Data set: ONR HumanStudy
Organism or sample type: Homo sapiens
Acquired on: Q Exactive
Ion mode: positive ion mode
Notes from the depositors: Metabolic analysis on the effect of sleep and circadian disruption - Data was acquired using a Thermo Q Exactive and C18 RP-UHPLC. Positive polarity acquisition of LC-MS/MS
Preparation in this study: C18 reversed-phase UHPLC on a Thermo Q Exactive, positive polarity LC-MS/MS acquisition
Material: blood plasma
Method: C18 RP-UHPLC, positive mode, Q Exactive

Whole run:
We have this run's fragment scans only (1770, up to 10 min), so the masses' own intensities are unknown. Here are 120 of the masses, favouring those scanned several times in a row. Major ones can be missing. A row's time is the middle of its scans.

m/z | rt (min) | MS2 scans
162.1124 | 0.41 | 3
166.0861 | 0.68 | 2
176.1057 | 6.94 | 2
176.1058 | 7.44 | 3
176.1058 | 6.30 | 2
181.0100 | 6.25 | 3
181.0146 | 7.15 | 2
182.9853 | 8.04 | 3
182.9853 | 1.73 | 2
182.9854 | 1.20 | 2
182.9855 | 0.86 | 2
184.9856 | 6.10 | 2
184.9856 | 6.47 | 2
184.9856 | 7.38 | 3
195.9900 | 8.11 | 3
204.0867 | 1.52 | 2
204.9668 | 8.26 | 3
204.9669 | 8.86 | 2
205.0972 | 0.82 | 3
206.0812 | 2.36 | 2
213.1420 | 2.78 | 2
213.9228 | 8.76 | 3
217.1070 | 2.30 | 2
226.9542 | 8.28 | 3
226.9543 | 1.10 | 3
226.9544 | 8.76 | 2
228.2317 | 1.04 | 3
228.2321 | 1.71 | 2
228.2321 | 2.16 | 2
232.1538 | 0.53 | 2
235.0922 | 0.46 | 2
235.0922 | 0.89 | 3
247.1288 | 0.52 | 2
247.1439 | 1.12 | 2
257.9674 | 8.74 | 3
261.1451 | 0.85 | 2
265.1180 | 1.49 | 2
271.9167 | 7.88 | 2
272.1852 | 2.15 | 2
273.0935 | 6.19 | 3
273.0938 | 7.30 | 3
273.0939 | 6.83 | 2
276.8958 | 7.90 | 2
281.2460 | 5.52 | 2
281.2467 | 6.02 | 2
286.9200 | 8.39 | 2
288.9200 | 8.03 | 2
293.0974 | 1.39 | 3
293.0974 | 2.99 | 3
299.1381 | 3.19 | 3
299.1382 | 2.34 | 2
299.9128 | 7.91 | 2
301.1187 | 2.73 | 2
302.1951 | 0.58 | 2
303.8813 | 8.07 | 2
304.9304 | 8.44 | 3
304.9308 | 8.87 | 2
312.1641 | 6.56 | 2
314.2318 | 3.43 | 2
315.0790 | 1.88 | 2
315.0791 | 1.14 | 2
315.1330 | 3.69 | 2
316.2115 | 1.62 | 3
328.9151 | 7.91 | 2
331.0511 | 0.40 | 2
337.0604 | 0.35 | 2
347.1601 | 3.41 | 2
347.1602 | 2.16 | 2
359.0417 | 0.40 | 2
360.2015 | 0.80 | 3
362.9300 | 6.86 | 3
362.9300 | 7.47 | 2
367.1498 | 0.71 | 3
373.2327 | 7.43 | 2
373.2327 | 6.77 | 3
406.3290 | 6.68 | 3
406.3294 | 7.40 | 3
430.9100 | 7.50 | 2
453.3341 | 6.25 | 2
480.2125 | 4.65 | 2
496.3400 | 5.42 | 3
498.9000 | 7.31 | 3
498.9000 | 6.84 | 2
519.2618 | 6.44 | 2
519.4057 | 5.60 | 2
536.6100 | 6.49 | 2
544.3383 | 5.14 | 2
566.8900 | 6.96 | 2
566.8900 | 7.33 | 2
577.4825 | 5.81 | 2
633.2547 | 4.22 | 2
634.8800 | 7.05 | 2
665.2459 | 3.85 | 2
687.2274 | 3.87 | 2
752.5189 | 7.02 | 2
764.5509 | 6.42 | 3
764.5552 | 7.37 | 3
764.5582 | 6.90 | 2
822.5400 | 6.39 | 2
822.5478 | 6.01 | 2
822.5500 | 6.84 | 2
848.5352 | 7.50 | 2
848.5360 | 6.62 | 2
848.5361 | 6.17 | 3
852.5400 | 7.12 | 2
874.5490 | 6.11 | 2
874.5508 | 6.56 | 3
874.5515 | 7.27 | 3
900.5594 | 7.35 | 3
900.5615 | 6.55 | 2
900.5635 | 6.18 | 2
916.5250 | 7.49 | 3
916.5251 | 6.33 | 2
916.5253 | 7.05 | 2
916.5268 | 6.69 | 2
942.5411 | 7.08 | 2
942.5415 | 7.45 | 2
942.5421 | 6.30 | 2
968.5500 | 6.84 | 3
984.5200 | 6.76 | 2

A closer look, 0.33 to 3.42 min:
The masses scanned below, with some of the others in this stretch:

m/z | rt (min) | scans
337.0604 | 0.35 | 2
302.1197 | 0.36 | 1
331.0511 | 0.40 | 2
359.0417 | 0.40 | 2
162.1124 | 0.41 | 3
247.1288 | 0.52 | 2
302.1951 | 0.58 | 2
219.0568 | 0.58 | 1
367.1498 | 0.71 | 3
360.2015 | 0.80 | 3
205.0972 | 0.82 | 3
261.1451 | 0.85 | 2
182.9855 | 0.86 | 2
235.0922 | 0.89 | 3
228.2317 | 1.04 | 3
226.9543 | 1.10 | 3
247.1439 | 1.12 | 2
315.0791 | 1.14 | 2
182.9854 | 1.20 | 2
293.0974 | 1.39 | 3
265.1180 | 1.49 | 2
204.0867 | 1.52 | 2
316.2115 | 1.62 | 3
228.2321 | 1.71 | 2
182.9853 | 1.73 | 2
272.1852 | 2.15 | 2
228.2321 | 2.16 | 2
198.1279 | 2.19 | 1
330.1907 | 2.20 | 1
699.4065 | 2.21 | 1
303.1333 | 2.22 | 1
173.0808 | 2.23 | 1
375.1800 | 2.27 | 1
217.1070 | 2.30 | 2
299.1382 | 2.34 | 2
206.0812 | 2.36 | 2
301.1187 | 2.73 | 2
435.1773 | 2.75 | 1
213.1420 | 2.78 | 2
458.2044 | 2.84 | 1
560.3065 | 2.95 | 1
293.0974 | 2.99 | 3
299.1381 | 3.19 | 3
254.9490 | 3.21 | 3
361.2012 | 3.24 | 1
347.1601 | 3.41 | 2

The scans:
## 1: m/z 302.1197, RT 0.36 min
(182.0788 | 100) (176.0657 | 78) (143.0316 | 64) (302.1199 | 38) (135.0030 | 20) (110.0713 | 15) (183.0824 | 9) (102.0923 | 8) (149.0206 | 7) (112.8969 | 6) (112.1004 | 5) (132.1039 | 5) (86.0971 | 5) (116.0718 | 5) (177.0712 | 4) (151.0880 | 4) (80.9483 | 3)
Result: C11H21NNaO7+; most likely C11H21NO7 as [M+Na]+. No structure assigned. Estimated probability 0.96.
Annotated peaks: 86.0971 C5H12N+; 102.0923 C5H12NO+; 143.0316 C4H8NaO4+; 182.0788 C7H13NNaO3+; 302.1199 C11H21NNaO7+ precursor

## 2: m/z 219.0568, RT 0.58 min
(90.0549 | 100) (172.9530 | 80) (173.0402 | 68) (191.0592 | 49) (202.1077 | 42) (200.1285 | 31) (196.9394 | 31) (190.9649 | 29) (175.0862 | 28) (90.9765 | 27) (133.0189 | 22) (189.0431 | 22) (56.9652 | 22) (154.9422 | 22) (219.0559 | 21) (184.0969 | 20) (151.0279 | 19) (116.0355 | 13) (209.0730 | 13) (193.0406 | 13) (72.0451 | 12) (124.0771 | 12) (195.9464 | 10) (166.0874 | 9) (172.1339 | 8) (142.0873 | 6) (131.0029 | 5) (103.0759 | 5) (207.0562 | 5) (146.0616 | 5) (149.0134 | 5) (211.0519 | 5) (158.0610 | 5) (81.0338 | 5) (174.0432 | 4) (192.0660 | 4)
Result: Small ions: 90.0549 C3H8NO2+, 72.0451 C3H6NO+.

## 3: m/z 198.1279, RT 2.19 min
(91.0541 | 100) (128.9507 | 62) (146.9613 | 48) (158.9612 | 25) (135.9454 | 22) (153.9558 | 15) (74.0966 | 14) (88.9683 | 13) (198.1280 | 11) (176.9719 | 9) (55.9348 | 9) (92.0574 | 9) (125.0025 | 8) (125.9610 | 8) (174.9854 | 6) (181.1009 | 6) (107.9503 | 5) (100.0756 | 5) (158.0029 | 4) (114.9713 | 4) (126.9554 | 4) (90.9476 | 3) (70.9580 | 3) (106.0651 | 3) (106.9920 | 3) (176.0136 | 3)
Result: Ion formula C14H16N+; adduct and structure open. Some main peaks are unassigned, so the spectrum may be mixed.

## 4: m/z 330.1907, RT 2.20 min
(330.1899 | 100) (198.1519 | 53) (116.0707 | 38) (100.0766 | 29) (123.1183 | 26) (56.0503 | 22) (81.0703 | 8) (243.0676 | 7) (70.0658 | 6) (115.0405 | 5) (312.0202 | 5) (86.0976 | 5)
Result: Small ions: 116.0707 C5H10NO2+, 100.0766 C5H10NO+, 81.0703 C6H9+, 70.0658 C4H8N+, 56.0503 C3H6N+.

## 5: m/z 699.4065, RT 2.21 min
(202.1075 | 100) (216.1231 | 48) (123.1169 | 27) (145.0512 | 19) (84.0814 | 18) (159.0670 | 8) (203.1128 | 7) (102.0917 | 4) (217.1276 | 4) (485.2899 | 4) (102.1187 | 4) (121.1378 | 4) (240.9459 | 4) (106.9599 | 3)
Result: Small ions: 123.1169 C9H15+, 84.0814 C5H10N+. Commonly read as 84.0814 (lysine or pipecolate immonium), though other structures fit.

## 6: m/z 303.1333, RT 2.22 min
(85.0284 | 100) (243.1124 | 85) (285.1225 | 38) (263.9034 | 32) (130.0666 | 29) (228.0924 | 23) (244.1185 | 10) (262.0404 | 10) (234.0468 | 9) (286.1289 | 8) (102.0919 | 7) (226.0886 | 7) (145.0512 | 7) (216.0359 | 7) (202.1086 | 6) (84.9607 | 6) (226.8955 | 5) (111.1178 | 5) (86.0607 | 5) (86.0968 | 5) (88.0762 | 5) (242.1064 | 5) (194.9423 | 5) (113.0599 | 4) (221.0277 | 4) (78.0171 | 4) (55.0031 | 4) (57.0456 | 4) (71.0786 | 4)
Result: Losses from the precursor: H2O to 285.1225, C2H4O2 to 243.1124. Tentative formulas, best first: C16H19N2O4+, score 0.86. The first would be C16H18N2O4 as [M+H]+. Under C16H19N2O4+: assigned ions: 285.1225 C16H17N2O3+, 243.1124 C14H15N2O2+, 113.0599 C6H9O2+, 111.1178 C8H15+, 102.0919 C5H12NO+, 88.0762 C4H10NO+, 86.0968 C5H12N+, 86.0607 C4H8NO+, 85.0284 C4H5O2+.

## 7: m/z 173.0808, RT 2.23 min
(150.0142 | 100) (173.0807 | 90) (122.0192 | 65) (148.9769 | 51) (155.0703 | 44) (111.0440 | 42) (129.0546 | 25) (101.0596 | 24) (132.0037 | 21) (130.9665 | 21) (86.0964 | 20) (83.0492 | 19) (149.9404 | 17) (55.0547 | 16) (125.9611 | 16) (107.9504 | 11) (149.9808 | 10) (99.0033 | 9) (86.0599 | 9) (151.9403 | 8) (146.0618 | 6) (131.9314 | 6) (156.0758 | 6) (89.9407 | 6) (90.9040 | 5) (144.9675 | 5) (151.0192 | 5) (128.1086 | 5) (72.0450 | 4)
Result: Losses from the precursor: H2O to 155.0703. Small ions: 55.0547 C4H7+.

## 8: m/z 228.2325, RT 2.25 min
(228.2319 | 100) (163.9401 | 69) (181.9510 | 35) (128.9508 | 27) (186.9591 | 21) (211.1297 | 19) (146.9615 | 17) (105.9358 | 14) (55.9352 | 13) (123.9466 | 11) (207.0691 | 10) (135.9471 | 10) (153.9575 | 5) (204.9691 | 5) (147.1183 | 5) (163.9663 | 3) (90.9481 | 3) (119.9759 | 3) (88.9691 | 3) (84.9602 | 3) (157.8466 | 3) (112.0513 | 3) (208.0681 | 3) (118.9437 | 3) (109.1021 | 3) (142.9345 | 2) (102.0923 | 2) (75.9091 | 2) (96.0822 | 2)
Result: Likely inorganic or metal-containing ion. Estimated probability 0.80.

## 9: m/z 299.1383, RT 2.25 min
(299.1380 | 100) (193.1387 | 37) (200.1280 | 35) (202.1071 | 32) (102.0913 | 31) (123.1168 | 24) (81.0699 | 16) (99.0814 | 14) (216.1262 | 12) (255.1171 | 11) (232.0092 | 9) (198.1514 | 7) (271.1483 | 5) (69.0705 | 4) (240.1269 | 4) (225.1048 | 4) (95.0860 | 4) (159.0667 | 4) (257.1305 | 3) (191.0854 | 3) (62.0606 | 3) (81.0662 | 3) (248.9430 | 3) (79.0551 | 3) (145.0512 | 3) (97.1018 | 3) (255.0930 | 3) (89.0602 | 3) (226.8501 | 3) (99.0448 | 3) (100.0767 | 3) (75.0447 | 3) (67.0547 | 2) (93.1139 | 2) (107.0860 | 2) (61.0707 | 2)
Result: Tentative composition C17H19N2O3+. This scan alone may not settle the call.

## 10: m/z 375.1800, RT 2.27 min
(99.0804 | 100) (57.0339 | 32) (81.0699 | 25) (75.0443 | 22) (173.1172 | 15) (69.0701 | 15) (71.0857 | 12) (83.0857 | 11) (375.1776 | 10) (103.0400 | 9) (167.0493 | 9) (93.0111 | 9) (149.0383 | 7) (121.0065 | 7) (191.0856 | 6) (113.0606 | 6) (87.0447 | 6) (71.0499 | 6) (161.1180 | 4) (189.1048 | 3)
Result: Small ions: 113.0606 C6H9O2+, 87.0447 C4H7O2+, 83.0857 C6H11+, 81.0699 C6H9+, 75.0443 C3H7O2+, 71.0857 C5H11+, 71.0499 C4H7O+, 69.0701 C5H9+, 57.0339 C3H5O+.

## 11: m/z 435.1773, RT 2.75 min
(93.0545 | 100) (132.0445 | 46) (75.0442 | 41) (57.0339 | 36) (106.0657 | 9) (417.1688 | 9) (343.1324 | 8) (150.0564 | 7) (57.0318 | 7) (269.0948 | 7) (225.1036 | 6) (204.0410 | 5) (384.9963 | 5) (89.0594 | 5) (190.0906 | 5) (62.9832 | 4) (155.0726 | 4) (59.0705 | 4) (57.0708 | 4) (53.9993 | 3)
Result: C21H27N2O8+; most likely C21H26N2O8 as [M+H]+. No structure assigned. Estimated probability 0.96. Class: Benzene and substituted derivatives.
Annotated peaks: 57.0339 C3H5O+; 75.0442 C3H7O2+; 89.0594 C4H9O2+; 93.0545 C3H9O3+; 106.0657 C7H8N+; 132.0445 C8H6NO+; 269.0948 C20H13O+
Possible structures for C21H26N2O8 [M+H]+ (probability): O=C(Nc1ccc(Cc2ccc(NC(=O)OCC(O)CO)cc2)cc1)OCC(O)CO (in silico) 0.22; O=C(Nc1ccc(Cc2ccc(NC(=O)OC(CO)CO)cc2)cc1)OC(CO)CO 0.08; other 0.70

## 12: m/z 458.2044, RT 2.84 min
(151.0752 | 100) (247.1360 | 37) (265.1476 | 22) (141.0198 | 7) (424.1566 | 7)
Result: Ion formula C21H32NO10+; adduct and structure open. Estimated probability 1.00. Class: Organooxygen compounds.
Annotated peaks: 151.0752 C9H11O2+; 247.1360 C18H17N+•; 265.1476 C18H19NO+•

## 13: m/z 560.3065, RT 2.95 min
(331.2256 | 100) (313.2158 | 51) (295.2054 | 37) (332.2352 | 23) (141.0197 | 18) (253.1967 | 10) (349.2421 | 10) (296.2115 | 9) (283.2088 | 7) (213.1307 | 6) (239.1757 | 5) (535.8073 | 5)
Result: C27H46NO11+; most likely C27H42O11 as [M+NH4]+. No structure assigned. Estimated probability 0.92. Class: Steroids and steroid derivatives.
Annotated peaks: 295.2054 C21H27O+; 331.2256 C21H31O3+
Possible structures for C27H42O11 [M+NH4]+ (probability): Cortolone-3-glucuronide, CC12CC(OC3OC(C(=O)O)C(O)C(O)C3O)CCC1CCC1C2C(=O)CC2(C)C1CCC2(O)C(O)CO 0.44; CC12CCC(OC3OC(C(=O)O)C(O)C(O)C3O)CC1CCC1C2C(=O)CC2(C)C1CCC2(O)C(O)CO 0.18; other 0.38

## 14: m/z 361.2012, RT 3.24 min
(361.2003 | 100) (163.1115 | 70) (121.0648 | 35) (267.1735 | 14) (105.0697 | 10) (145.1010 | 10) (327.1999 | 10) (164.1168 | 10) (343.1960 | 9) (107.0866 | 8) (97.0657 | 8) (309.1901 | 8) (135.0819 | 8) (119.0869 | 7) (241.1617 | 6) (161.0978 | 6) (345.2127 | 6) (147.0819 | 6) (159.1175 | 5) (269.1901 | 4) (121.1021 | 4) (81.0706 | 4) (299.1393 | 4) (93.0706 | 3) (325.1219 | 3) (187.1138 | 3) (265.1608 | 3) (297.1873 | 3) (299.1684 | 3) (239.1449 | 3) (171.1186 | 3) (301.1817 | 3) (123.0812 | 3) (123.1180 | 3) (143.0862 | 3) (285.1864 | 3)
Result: C21H29O5+; most likely C21H28O5 as [M+H]+. No structure assigned. Estimated probability 0.96. Class: Steroids and steroid derivatives.
Annotated peaks: 81.0706 C6H9+; 93.0706 C7H9+; 97.0657 C6H9O+; 105.0697 C8H9+; 121.0648 C8H9O+; 121.1021 C9H13+; 123.0812 C8H11O+; 143.0862 C11H11+; 145.1010 C11H13+; 159.1175 C12H15+; 163.1115 C11H15O+; 267.1735 C19H23O+; 269.1901 C19H25O+; 285.1864 C19H25O2+; 301.1817 C19H25O3+; 361.2003 C21H29O5+ precursor

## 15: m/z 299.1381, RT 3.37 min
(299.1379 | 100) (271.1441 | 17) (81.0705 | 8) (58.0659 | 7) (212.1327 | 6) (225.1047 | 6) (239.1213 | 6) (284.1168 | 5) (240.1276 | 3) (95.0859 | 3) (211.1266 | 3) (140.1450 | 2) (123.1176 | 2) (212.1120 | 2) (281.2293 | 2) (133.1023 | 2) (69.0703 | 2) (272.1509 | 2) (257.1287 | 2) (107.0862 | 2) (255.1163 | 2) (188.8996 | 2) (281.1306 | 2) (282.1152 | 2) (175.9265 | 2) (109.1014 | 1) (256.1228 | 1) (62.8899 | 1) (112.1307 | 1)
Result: Tentative composition C17H19N2O3+. This scan alone may not settle the call. Estimated probability 0.73.
Annotated peaks: 58.0659 C3H8N+; 69.0703 C5H9+; 81.0705 C6H9+; 95.0859 C7H11+; 107.0862 C8H11+; 109.1014 C8H13+; 123.1176 C9H15+; 257.1287 C15H17N2O2+; 271.1441 C16H19N2O2+; 284.1168 C16H16N2O3+•; 299.1379 C17H19N2O3+ precursor

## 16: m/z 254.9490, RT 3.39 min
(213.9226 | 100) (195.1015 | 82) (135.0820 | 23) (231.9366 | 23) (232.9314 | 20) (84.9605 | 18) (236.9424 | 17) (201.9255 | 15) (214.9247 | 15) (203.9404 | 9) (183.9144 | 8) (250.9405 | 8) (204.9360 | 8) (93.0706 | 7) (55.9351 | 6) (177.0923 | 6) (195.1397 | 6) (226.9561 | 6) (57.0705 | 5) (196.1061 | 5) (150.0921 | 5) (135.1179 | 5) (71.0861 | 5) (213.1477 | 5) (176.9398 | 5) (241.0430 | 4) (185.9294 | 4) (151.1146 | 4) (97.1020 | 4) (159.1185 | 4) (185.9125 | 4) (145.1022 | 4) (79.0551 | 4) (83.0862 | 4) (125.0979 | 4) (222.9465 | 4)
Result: Probably not a sample metabolite as such: iron adduct ion, FeC4H9NO6S+. Estimated probability 0.78.

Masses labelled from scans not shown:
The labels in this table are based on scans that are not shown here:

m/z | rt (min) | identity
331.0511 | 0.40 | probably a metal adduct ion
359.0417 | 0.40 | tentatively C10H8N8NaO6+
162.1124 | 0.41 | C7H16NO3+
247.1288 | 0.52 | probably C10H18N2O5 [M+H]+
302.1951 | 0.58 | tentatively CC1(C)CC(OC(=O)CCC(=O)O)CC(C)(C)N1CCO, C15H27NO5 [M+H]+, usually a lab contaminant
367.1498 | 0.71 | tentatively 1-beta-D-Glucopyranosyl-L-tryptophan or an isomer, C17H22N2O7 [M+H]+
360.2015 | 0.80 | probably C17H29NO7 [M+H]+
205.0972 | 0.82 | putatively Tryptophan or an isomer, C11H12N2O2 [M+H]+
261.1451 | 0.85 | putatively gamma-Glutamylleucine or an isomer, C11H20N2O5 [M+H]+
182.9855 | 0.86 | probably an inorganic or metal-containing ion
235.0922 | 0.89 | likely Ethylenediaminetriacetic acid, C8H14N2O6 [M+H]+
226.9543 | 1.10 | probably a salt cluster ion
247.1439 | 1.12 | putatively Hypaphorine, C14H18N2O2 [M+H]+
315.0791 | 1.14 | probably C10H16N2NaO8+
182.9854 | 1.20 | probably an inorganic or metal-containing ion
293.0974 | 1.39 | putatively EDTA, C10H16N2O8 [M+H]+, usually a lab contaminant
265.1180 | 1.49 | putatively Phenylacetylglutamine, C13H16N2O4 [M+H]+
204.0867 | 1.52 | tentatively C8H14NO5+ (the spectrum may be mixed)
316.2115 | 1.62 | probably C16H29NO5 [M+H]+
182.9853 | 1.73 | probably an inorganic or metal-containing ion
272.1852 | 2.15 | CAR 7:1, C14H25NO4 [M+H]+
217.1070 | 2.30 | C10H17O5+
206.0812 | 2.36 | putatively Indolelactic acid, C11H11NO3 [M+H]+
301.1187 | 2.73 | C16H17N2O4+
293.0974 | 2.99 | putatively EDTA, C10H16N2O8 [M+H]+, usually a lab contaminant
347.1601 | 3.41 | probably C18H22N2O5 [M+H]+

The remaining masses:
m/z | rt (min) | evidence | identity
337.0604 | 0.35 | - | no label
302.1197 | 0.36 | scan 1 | probably C11H21NO7 [M+Na]+
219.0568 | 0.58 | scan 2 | no label
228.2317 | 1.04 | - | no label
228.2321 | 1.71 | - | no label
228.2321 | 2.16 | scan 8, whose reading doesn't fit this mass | no label
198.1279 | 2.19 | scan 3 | probably C14H16N+ (the spectrum may be mixed)
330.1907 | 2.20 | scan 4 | no label
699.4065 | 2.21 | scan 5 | no label
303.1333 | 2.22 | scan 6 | no label
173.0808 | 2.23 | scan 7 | no label
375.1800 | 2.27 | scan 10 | no label
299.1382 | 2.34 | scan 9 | tentatively C17H19N2O3+
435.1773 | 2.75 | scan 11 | probably C21H26N2O8 [M+H]+
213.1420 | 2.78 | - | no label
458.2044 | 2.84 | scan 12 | C21H32NO10+
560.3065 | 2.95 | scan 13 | probably C27H42O11 [M+NH4]+
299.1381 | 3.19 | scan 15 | tentatively C17H19N2O3+
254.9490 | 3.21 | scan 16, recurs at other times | probably an iron adduct ion (perhaps background, or a peak's tail)
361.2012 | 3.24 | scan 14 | probably C21H28O5 [M+H]+